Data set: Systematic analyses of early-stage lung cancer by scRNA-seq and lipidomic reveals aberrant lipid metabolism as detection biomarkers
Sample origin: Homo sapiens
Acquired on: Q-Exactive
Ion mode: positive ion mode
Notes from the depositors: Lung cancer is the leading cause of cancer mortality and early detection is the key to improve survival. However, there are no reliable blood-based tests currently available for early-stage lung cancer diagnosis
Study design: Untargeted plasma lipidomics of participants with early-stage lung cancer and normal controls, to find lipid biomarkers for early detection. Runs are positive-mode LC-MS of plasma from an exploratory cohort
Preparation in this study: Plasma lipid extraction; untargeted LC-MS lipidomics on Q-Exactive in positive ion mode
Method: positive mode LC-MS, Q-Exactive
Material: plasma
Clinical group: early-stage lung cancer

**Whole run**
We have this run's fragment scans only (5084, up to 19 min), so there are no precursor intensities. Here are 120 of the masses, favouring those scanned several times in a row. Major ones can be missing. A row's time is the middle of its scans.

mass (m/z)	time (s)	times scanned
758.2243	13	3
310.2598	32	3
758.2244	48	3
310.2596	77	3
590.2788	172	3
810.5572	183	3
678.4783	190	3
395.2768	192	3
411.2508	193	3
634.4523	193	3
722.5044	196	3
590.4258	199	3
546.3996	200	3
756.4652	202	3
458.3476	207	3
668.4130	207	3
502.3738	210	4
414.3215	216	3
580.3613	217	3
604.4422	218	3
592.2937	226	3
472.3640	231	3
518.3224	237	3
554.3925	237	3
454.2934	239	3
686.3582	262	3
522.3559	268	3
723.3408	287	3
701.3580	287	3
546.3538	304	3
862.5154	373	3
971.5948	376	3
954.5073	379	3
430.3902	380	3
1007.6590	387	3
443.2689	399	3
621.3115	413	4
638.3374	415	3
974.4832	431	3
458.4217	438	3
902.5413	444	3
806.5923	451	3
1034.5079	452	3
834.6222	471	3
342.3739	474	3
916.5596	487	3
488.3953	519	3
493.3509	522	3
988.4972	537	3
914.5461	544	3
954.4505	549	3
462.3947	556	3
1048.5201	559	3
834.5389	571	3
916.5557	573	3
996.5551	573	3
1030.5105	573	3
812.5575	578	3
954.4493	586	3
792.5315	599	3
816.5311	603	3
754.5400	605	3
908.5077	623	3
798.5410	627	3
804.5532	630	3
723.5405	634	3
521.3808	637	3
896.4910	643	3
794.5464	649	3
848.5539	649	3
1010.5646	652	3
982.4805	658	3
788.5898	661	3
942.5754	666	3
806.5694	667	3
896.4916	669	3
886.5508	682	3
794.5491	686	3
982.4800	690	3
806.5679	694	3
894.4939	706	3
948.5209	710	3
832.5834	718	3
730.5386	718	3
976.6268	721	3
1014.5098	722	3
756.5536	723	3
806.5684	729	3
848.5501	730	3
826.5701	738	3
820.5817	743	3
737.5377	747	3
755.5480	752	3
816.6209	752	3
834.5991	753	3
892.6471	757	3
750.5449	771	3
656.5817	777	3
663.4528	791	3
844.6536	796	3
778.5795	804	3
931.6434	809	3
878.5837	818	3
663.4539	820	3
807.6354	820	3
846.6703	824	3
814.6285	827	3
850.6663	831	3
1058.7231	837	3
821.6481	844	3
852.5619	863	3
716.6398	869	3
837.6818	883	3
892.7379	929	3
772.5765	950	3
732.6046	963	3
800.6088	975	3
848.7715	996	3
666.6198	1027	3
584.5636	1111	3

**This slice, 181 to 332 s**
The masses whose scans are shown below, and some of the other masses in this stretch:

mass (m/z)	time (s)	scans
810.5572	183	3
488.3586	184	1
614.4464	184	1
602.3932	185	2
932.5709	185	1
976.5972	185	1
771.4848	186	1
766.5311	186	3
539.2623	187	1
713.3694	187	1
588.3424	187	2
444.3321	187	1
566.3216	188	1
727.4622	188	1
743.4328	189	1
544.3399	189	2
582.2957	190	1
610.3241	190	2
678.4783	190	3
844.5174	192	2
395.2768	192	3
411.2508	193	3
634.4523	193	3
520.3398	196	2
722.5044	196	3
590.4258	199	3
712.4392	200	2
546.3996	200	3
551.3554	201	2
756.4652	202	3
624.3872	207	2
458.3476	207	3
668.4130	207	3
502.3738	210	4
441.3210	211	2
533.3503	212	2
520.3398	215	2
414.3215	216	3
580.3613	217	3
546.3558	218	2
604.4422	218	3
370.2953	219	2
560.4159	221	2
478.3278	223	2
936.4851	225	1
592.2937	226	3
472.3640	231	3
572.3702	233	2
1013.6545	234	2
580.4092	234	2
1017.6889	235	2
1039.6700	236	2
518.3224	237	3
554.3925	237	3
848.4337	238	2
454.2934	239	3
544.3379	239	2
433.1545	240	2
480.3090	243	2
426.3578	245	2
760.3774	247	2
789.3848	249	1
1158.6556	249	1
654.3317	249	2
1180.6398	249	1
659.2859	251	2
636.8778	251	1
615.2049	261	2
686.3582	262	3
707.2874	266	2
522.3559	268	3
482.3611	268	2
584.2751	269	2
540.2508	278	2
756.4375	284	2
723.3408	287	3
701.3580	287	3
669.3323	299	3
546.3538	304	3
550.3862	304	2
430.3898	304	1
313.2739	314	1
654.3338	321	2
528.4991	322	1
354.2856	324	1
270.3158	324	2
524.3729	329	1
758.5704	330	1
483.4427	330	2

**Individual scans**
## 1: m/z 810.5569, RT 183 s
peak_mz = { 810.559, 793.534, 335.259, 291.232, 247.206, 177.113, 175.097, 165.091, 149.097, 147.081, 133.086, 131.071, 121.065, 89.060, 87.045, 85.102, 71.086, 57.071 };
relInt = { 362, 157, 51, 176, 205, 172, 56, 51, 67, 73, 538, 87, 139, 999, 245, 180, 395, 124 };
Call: [M+NH4]+ of C41H76O14; a weak lead is CCCCCCCCCc1ccc(OCCOCCOCCOCCOCCOCCOCCOCCOCCOCCOCCOCCOCCO)cc1 or something close to it.
Peaks: 57.071 = C4H9+; 71.086 = C5H11+; 85.102 = C6H13+; 87.045 = C4H7O2+; 89.060 = C4H9O2+; 121.065 = C8H9O+; 131.071 = C6H11O3+; 133.086 = C6H13O3+; 147.081 = C10H11O+; 149.097 = C10H13O+; 165.091 = C10H13O2+; 175.097 = C8H15O4+; 177.113 = C8H17O4+; 247.206 = C17H27O+; 291.232 = C19H31O2+; 335.259 = C21H35O3+; 793.534 = C41H77O14+; 810.559 = C41H80NO14+ (precursor)
Candidates for C41H76O14 [M+NH4]+, with the chance of each: CCCCCCCCCc1ccc(OCCOCCOCCOCCOCCOCCOCCOCCOCCOCCOCCOCCOCCO)cc1, p=23%; CCCCCCC(C)(C)c1ccc(OCCOCCOCCOCCOCCOCCOCCOCCOCCOCCOCCOCCOCCO)cc1, p=5%; CCC(C)CCC(CC)c1ccc(OCCOCCOCCOCCOCCOCCOCCOCCOCCOCCOCCOCCOCCO)cc1, p=5%; CCCCCC(C)(CC)c1ccc(OCCOCCOCCOCCOCCOCCOCCOCCOCCOCCOCCOCCOCCO)cc1, p=3%; not listed, p=64%

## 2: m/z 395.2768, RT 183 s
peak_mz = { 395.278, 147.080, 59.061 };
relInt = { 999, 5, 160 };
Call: Ion formula C21H40NaO5+; adduct and structure open. This ion alone may not settle the call.

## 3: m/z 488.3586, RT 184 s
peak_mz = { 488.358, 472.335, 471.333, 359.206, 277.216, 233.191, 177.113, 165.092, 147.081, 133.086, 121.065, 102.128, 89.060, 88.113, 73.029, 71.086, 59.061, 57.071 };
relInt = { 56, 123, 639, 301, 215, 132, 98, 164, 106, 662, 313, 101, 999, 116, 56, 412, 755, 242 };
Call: Likely CC(C)(C)CC(C)(C)c1ccc(OCCOCCOCCOCCOCCOCCO)cc1 (C26H46O7, [M+NH4]+). Class: Benzene and substituted derivatives.
Peaks: 57.071 = C4H9+ (*C(C)(C)C); 71.086 = C5H11+ (*CC(C)(C)C); 73.029 = C3H5O2+; 121.065 = C8H9O+; 147.081 = C10H11O+; 165.092 = C10H13O2+; 233.191 = C16H25O+ (*CCOc1ccc(C(C)(C)CC(C)(C)C)cc1); 359.206 = C18H31O7+ (*c1ccc(OCCOCCOCCOCCOCCOCCO)cc1); 471.333 = C26H47O7+; 488.358 = C26H50NO7+ (precursor)
Candidates for C26H46O7 [M+NH4]+, with the chance of each: CC(C)(C)CC(C)(C)c1ccc(OCCOCCOCCOCCOCCOCCO)cc1, p=77%; not listed, p=23%

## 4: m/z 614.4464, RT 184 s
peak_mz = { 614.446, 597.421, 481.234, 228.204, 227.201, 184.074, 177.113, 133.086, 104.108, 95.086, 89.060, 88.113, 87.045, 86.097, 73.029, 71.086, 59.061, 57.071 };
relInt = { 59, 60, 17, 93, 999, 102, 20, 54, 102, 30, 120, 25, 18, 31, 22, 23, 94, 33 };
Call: [M+NH4]+ of C30H60O11; a weak lead is CCCCCCCCCCCC(=O)OCCOCCOCCOCCOCCOCCOCCOCCOCCO or something close to it. Class: Fatty Acyls. A better scan would help confirm this.
Peaks: 89.060 = C4H9O2+; 133.086 = C6H13O3+; 227.201 = C14H27O2+; 597.421 = C30H61O11+; 614.446 = C30H64NO11+ (precursor)

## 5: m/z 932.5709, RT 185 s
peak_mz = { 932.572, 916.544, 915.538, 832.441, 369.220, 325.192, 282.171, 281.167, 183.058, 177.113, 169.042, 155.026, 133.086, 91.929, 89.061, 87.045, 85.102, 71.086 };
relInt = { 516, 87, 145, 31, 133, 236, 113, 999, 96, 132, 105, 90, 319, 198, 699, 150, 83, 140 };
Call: Small ions: 89.061 C4H9O2+, 87.045 C4H7O2+, 85.102 C6H13+, 71.086 C5H11+. Formula: undetermined. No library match.

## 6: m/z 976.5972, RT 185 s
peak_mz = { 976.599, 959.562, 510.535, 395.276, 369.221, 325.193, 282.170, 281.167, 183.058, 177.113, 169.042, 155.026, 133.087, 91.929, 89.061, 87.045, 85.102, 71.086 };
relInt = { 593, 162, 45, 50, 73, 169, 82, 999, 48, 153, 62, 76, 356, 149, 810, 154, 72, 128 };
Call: Small ions: 89.061 C4H9O2+, 87.045 C4H7O2+, 85.102 C6H13+, 71.086 C5H11+. Formula: undetermined. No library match.

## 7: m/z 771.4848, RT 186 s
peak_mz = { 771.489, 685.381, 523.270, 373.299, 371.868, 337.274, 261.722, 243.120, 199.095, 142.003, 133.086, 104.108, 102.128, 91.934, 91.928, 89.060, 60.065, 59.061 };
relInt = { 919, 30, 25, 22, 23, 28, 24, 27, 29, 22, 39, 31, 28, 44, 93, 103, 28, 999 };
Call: Best ion formula, uncertain: C39H72NaO13+. This ion alone may not settle the call.

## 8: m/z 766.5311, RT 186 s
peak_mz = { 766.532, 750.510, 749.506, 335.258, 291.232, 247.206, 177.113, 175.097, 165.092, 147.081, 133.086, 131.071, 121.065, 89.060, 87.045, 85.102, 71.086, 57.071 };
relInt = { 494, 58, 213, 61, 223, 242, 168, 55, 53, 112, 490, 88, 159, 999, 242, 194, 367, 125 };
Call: [M+NH4]+ of C39H72O13; a weak lead is CCCCCCCCCc1ccc(OCCOCCOCCOCCOCCOCCOCCOCCOCCOCCOCCOCCO)cc1 or something close to it.
Peaks: 57.071 = C4H9+; 71.086 = C5H11+; 85.102 = C6H13+; 87.045 = C4H7O2+; 89.060 = C4H9O2+; 121.065 = C8H9O+; 131.071 = C6H11O3+; 133.086 = C6H13O3+; 147.081 = C10H11O+; 165.092 = C10H13O2+; 175.097 = C8H15O4+; 177.113 = C8H17O4+; 247.206 = C17H27O+; 291.232 = C19H31O2+; 335.258 = C21H35O3+; 749.506 = C39H73O13+; 766.532 = C39H76NO13+ (precursor)
Candidates for C39H72O13 [M+NH4]+, with the chance of each: CCCCCCCCCc1ccc(OCCOCCOCCOCCOCCOCCOCCOCCOCCOCCOCCOCCO)cc1, p=33%; CCCCCCC(C)(C)c1ccc(OCCOCCOCCOCCOCCOCCOCCOCCOCCOCCOCCOCCO)cc1, p=4%; not listed, p=63%

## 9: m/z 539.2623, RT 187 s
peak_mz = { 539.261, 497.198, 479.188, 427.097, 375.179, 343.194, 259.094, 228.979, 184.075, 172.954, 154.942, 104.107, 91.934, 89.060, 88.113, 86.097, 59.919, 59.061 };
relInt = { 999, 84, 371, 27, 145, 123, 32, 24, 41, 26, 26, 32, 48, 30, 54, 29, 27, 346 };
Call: Small ions: 104.107 C5H14NO+, 89.060 C4H9O2+, 88.113 C5H14N+, 86.097 C5H12N+, 59.061 C2H7N2+. Formula: undetermined. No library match.

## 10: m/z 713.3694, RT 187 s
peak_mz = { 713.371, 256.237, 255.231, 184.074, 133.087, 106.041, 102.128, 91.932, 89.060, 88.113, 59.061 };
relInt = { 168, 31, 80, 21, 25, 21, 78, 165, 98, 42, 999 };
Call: Best ion formula, uncertain: C35H59N2O9P2+. This ion alone may not settle the call.
Peaks: 59.061 = C2H7N2+; 88.113 = C5H14N+; 102.128 = C6H16N+; 713.371 = C35H59N2O9P2+ (precursor)

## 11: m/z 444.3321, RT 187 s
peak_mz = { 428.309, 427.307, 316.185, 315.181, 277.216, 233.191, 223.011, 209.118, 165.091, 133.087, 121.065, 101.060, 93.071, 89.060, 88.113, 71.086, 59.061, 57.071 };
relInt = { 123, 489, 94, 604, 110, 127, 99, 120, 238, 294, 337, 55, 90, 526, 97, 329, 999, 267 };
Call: Ion formula C24H46NO6+; adduct and structure open. Class: Benzene and substituted derivatives.
Peaks: 57.071 = C4H9+; 71.086 = C5H11+; 93.071 = C7H9+; 101.060 = C5H9O2+; 121.065 = C8H9O+; 165.091 = C10H13O2+; 209.118 = C12H17O3+; 233.191 = C16H25O+; 315.181 = C16H27O6+; 427.307 = C24H43O6+

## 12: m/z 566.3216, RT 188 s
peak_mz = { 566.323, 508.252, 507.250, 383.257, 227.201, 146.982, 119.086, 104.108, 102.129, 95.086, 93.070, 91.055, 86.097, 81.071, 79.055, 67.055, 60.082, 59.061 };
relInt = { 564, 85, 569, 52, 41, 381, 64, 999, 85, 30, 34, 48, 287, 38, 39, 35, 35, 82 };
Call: A weak lead: LPC 20:4, C28H50NO7P, [M+Na]+.
Peaks: 86.097 = C5H12N+; 91.055 = C7H7+; 102.129 = C6H16N+; 104.108 = C5H14NO+; 119.086 = C9H11+; 146.982 = C2H5NaO4P+; 227.201 = C14H27O2+; 507.250 = C25H41NaO7P+; 566.323 = C28H50NNaO7P+ (precursor)

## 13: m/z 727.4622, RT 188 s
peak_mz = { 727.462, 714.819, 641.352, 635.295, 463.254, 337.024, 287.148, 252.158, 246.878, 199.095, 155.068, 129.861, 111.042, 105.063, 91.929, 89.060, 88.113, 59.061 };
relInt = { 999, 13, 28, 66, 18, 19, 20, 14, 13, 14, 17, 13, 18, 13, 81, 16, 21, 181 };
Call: Ion formula C37H68NaO12+; adduct and structure open. This ion alone may not settle the call.

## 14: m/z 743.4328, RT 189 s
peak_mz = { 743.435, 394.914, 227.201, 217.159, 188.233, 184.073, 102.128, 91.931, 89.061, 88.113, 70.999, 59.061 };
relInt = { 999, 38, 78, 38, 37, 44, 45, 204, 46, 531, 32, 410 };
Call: Ion formula C37H68KO12+; adduct and structure open. This ion alone may not settle the call. Much of the strong signal is not assigned to this ion.

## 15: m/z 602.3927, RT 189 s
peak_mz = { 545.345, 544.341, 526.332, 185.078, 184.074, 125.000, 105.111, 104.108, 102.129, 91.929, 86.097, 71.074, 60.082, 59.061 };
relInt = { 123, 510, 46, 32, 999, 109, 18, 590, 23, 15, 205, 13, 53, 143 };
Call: Small ions: 104.108 C5H14NO+, 86.097 C5H12N+, 60.082 C3H10N+, 59.061 C2H7N2+. Formula: undetermined. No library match.

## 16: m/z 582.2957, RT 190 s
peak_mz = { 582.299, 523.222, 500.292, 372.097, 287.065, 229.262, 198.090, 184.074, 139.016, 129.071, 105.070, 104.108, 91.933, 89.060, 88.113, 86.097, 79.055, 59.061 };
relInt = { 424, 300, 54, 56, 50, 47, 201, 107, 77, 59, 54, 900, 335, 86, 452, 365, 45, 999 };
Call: Comes out with scan 12, and the two masses fit one molecule, C28H50NO7P, as [M+Na]+ there and [M+K]+ here. So this ion is probably C28H50KNO7P+.
Peaks: 79.055 = C6H7+; 86.097 = C5H12N+; 88.113 = C5H14N+; 104.108 = C5H14NO+; 105.070 = C8H9+; 129.071 = C10H9+; 372.097 = C14H24KNO6P+; 500.292 = C24H48KNO5P+; 523.222 = C25H41KO7P+; 582.299 = C28H50KNO7P+ (precursor)

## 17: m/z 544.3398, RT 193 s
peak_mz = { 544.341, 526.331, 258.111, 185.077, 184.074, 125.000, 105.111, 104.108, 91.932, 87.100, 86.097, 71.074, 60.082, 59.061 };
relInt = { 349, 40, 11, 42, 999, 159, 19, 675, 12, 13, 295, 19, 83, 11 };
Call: Appears at about the same time as scan 12, and together they fit one molecule, C28H50NO7P, as [M+Na]+ there and [M+H]+ here. lysophosphatidylcholine; LPC 20:4; C28H50NO7P; [M+H]+. The chain is known only by its carbons and double bonds.
Peaks: 60.082 = C3H10N+; 86.097 = C5H12N+; 104.108 = C5H14NO+; 125.000 = C2H6O4P+; 526.331 = C28H49NO6P+; 544.341 = C28H51NO7P+ (precursor)

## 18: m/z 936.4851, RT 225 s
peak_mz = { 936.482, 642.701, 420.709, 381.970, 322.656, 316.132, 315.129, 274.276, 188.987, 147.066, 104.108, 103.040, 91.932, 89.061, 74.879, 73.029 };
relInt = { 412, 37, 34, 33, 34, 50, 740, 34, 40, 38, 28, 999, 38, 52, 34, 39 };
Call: Small ions: 103.040 C4H7O3+, 89.061 C4H9O2+. Formula: undetermined. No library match.

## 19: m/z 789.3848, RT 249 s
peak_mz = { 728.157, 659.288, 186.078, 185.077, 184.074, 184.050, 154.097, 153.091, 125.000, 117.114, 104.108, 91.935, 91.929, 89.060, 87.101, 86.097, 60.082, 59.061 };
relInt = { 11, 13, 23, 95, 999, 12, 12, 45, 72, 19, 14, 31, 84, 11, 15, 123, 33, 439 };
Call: Small ions: 86.097 C5H12N+, 59.061 C2H7N2+. Formula: undetermined. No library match.

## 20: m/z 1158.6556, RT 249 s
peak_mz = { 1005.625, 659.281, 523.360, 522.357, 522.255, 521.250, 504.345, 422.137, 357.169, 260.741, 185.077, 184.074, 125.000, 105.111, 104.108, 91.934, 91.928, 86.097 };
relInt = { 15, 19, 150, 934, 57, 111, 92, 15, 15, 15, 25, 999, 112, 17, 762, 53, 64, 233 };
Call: Small ions: 104.108 C5H14NO+, 86.097 C5H12N+. Formula: undetermined. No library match.

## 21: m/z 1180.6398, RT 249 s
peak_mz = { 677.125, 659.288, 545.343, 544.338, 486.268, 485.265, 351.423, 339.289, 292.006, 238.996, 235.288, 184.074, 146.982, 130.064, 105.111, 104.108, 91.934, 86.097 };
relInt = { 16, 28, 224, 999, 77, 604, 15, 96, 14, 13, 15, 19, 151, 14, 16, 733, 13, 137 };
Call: Small ions: 104.108 C5H14NO+, 86.097 C5H12N+. Formula: undetermined. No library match.

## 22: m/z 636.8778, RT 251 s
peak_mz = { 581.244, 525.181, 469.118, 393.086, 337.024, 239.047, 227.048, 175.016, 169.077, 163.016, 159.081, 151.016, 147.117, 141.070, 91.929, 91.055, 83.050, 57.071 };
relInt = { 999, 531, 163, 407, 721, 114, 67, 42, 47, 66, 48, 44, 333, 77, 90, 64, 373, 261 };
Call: Small ions: 91.055 C7H7+, 57.071 C4H9+. Formula: undetermined. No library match.

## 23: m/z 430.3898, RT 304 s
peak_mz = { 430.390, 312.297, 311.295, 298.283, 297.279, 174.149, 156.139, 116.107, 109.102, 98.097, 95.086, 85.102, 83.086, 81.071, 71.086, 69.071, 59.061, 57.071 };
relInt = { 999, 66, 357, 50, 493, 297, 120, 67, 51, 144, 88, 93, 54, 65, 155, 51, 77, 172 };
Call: C25H52NO4+; most likely C25H51NO4 as [M+H]+. No structure assigned. Class: Fatty Acyls.
Peaks: 57.071 = C4H9+; 69.071 = C5H9+; 71.086 = C5H11+; 81.071 = C6H9+; 83.086 = C6H11+; 85.102 = C6H13+; 95.086 = C7H11+; 98.097 = C6H12N+; 109.102 = C8H13+; 116.107 = C6H14NO+; 156.139 = C9H18NO+; 174.149 = C9H20NO2+; 297.279 = C19H37O2+; 311.295 = C20H39O2+; 430.390 = C25H52NO4+ (precursor)

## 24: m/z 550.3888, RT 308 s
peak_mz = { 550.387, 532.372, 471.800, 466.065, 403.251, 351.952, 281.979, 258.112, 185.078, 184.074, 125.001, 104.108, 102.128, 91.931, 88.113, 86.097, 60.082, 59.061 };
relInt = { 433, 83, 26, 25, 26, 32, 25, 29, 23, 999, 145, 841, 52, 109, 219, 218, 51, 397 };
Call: [M+H]+ of LPC 20:1, C28H56NO7P (rule-based lipid annotation).
Peaks: 60.082 = C3H10N+; 86.097 = C5H12N+; 88.113 = C5H14N+; 102.128 = C6H16N+; 104.108 = C5H14NO+; 125.001 = C2H6O4P+; 550.387 = C28H57NO7P+ (precursor)

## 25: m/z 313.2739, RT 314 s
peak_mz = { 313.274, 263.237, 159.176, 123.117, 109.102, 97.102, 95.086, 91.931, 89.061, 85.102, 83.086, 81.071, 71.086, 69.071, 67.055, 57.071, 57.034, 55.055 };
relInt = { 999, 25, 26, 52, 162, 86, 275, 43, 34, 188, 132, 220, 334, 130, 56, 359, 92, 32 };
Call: Ion formula C19H37O3+; adduct and structure open. Class: Glycerolipids.
Peaks: 55.055 = C4H7+; 57.034 = C3H5O+; 57.071 = C4H9+; 67.055 = C5H7+; 69.071 = C5H9+; 71.086 = C5H11+; 81.071 = C6H9+; 83.086 = C6H11+; 85.102 = C6H13+; 95.086 = C7H11+; 97.102 = C7H13+; 109.102 = C8H13+; 123.117 = C9H15+; 159.176 = C10H23O+; 263.237 = C18H31O+; 313.274 = C19H37O3+ (precursor)

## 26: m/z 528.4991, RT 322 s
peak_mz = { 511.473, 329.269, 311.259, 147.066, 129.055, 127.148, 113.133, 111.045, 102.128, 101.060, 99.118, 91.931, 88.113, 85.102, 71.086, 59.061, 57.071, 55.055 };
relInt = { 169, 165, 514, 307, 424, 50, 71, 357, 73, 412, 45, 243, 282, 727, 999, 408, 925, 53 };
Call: Ion formula C32H66NO4+; adduct and structure open. Class: Fatty Acyls.
Peaks: 55.055 = C4H7+; 57.071 = C4H9+; 71.086 = C5H11+; 85.102 = C6H13+; 99.118 = C7H15+; 101.060 = C5H9O2+; 111.045 = C6H7O2+; 113.133 = C8H17+; 127.148 = C9H19+; 129.055 = C6H9O3+; 147.066 = C6H11O4+; 329.269 = C19H37O4+; 511.473 = C32H63O4+

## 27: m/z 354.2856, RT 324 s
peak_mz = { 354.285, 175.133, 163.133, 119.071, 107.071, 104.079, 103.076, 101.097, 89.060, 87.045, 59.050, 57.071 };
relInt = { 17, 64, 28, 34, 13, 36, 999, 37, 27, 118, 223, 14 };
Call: C17H40NO6+; most likely C17H36O6 as [M+NH4]+. No structure assigned. Class: Organooxygen compounds.
Peaks: 59.050 = C3H7O+; 87.045 = C4H7O2+; 103.076 = C5H11O2+; 175.133 = C9H19O3+; 354.285 = C17H40NO6+ (precursor)
Candidates for C17H36O6 [M+NH4]+, with the chance of each: CCCCOCCOCCOCOCCOCCOCCCC, p=42%; not listed, p=58%

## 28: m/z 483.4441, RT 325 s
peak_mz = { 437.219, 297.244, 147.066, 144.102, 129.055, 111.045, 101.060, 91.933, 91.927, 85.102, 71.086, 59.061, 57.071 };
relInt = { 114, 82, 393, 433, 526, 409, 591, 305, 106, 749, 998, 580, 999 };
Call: C30H59O4+; most likely C30H58O4 as [M+H]+. No structure assigned. Class: Fatty Acyls.
Peaks: 57.071 = C4H9+; 71.086 = C5H11+; 85.102 = C6H13+; 101.060 = C5H9O2+; 111.045 = C6H7O2+; 129.055 = C6H9O3+; 147.066 = C6H11O4+; 297.244 = C18H33O3+
Candidates for C30H58O4 [M+H]+, with the chance of each: bis(10-methylundecyl) hexanedioate, CC(C)CCCCCCCCCOC(=O)CCCCC(=O)OCCCCCCCCCC(C)C, p=24%; didodecyl hexanedioate, CCCCCCCCCCCCOC(=O)CCCCC(=O)OCCCCCCCCCCCC, p=9%; bis(2-ethyldecyl) hexanedioate, CCCCCCCCC(CC)COC(=O)CCCCC(=O)OCC(CC)CCCCCCCC, p=5%; bis(2-butyloctyl) hexanedioate, CCCCCCC(CCCC)COC(=O)CCCCC(=O)OCC(CCCC)CCCCCC, p=4%; not listed, p=58%

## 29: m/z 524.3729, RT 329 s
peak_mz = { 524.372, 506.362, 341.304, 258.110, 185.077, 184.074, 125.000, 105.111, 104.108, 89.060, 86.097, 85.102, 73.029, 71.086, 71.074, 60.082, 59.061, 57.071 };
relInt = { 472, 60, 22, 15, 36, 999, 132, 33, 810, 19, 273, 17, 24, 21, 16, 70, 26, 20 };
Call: lysophosphatidylcholine; LPC 18:0; C26H54NO7P; [M+H]+.
Peaks: 60.082 = C3H10N+; 86.097 = C5H12N+; 104.108 = C5H14NO+; 125.000 = C2H6O4P+; 506.362 = C26H53NO6P+; 524.372 = C26H55NO7P+ (precursor)

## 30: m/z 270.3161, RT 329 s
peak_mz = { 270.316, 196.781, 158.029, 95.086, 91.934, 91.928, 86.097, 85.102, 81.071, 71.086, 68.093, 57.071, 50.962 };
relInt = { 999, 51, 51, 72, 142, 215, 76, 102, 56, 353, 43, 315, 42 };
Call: Ion formula C18H40N+; adduct and structure open. Class: Organonitrogen compounds.
Peaks: 57.071 = C4H9+; 71.086 = C5H11+; 85.102 = C6H13+; 86.097 = C5H12N+; 270.316 = C18H40N+ (precursor)

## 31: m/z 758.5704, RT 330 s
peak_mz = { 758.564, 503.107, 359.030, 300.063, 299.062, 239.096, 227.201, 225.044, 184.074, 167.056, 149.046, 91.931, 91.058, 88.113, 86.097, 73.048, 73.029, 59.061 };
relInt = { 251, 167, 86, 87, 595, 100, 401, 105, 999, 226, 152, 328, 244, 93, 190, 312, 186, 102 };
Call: [M+H]+ of PC 34:2, C42H80NO8P (rule-based lipid annotation).
Peaks: 73.029 = C3H5O2+; 86.097 = C5H12N+; 88.113 = C5H14N+; 149.046 = C5H9O5+; 227.201 = C14H27O2+; 300.063 = C12H15NO6P+

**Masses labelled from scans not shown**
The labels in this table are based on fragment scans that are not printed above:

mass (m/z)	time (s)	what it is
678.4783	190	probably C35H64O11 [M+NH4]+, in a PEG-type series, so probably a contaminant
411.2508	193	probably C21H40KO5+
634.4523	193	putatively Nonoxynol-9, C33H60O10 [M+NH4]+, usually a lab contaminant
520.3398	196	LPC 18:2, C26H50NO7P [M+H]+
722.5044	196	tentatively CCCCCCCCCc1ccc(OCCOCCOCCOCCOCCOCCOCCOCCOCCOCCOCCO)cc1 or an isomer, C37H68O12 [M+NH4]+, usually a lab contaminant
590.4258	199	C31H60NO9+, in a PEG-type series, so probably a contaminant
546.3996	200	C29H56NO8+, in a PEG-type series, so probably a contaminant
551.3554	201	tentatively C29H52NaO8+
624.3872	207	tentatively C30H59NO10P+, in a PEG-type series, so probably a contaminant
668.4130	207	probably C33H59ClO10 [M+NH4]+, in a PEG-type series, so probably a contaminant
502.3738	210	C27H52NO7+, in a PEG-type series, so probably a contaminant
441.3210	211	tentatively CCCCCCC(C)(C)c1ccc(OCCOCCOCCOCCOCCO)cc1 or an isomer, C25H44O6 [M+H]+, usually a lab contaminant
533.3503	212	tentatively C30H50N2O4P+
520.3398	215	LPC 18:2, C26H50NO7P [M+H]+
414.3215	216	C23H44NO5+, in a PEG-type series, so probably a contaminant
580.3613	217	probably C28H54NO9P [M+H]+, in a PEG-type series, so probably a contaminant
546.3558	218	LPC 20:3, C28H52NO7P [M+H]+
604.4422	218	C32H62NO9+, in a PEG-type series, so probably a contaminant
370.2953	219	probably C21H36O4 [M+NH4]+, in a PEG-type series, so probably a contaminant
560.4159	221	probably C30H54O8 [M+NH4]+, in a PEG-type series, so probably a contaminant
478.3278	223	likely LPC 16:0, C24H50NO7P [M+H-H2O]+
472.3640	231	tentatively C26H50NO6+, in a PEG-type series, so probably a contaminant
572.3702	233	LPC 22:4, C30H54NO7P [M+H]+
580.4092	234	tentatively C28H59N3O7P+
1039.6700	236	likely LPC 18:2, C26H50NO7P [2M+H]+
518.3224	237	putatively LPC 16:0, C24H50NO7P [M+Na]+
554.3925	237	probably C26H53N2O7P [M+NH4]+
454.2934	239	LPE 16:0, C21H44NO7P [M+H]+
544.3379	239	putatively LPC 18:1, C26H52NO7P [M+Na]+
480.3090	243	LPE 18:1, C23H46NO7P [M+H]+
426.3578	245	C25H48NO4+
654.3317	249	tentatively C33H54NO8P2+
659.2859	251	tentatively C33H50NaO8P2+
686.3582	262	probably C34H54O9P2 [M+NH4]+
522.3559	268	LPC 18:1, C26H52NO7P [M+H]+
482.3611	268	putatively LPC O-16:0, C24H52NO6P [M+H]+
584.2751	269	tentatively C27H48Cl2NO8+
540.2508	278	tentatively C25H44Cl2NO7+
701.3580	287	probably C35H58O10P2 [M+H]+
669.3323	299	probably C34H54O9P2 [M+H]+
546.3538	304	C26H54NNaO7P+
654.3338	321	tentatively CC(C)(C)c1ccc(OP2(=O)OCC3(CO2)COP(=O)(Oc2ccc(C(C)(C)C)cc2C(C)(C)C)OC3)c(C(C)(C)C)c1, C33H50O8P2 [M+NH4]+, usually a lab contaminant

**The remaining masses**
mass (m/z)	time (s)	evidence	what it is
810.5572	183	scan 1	tentatively CCCCCCCCCc1ccc(OCCOCCOCCOCCOCCOCCOCCOCCOCCOCCOCCOCCOCCO)cc1 or an isomer, C41H76O14 [M+NH4]+, usually a lab contaminant
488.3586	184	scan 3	likely CC(C)(C)CC(C)(C)c1ccc(OCCOCCOCCOCCOCCOCCO)cc1, C26H46O7 [M+NH4]+, usually a lab contaminant
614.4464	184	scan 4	tentatively CCCCCCCCCCCC(=O)OCCOCCOCCOCCOCCOCCOCCOCCOCCO or an isomer, C30H60O11 [M+NH4]+, usually a lab contaminant
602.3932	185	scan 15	no label
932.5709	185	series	probably a PEG-type polymer or detergent, in a series 44.026 Da apart in neutral mass
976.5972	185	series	probably a PEG-type polymer or detergent, in a series 44.026 Da apart in neutral mass
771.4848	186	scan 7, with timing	probably [M+Na]+ of the molecule that gives 766.5311 (C39H72O13), usually a lab contaminant
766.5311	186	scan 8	tentatively CCCCCCCCCc1ccc(OCCOCCOCCOCCOCCOCCOCCOCCOCCOCCOCCOCCO)cc1 or an isomer, C39H72O13 [M+NH4]+, usually a lab contaminant
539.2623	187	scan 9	no label
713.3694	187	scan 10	tentatively C35H59N2O9P2+
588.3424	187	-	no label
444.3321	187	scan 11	C24H46NO6+
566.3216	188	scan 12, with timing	probably [M+Na]+ of the molecule that gives 544.3399 (LPC 20:4)
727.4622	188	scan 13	probably C37H68NaO12+
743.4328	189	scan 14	probably C37H68KO12+ (the spectrum may be mixed)
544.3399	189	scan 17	LPC 20:4, C28H50NO7P [M+H]+
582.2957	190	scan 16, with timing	probably [M+K]+ of the molecule that gives 544.3399 (LPC 20:4)
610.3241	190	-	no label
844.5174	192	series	probably a PEG-type polymer or detergent, in a series 44.026 Da apart in neutral mass
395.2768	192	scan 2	probably C21H40NaO5+
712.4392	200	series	probably a PEG-type polymer or detergent, in a series 44.026 Da apart in neutral mass
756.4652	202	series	probably a PEG-type polymer or detergent, in a series 44.026 Da apart in neutral mass
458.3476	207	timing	probably [M+NH4]+ of the molecule that gives 441.3210 (tentatively CCCCCCC(C)(C)c1ccc(OCCOCCOCCOCCOCCO)cc1 or an isomer), usually a lab contaminant
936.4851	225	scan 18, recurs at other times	no label (perhaps background, or a peak's tail)
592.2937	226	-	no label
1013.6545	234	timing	probably [2M+Na]+ of the molecule that gives 518.3224 (putatively LPC 16:0)
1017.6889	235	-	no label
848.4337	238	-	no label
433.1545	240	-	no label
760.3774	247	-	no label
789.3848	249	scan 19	no label
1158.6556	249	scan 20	no label
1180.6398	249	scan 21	no label
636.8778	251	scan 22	no label
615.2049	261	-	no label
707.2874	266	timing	probably [M+K]+ of the molecule that gives 686.3582 (C34H54O9P2)
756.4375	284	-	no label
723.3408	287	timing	probably [M+Na]+ of the molecule that gives 701.3580 (C35H58O10P2)
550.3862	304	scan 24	LPC 20:1, C28H56NO7P [M+H]+
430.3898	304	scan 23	probably C25H51NO4 [M+H]+
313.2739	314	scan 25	C19H37O3+
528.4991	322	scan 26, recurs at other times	C32H66NO4+ (perhaps background, or a peak's tail)
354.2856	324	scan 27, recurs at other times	probably C17H36O6 [M+NH4]+ (perhaps background, or a peak's tail)
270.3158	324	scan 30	C18H40N+
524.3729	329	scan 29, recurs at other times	LPC 18:0, C26H54NO7P [M+H]+ (perhaps background, or a peak's tail)
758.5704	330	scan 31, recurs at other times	PC 34:2, C42H80NO8P [M+H]+ (perhaps background, or a peak's tail)
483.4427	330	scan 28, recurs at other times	probably C30H58O4 [M+H]+ (perhaps background, or a peak's tail)

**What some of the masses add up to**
- At 186 s, 2 masses probably come from one molecule, tentatively CCCCCCCCCc1ccc(OCCOCCOCCOCCOCCOCCOCCOCCOCCOCCOCCOCCO)cc1 or an isomer (C39H72O13), usually a lab contaminant: 766.5311 [M+NH4]+ and 771.4848 [M+Na]+.
- At 189 s, 3 masses probably come from one molecule, LPC 20:4 (C28H50NO7P): 544.3399 [M+H]+, 566.3216 [M+Na]+ and 582.2957 [M+K]+.
- At 211 s, 2 masses probably come from one molecule, tentatively CCCCCCC(C)(C)c1ccc(OCCOCCOCCOCCOCCO)cc1 or an isomer (C25H44O6), usually a lab contaminant: 441.3210 [M+H]+ and 458.3476 [M+NH4]+.
- At 237 s, 2 masses probably come from one molecule, putatively LPC 16:0 (C24H50NO7P): 518.3224 [M+Na]+ and 1013.6545 [2M+Na]+.
- At 262 s, 2 masses probably come from one molecule, C34H54O9P2: 686.3582 [M+NH4]+ and 707.2874 [M+K]+.
- At 287 s, 2 masses probably come from one molecule, C35H58O10P2: 701.3580 [M+H]+ and 723.3408 [M+Na]+.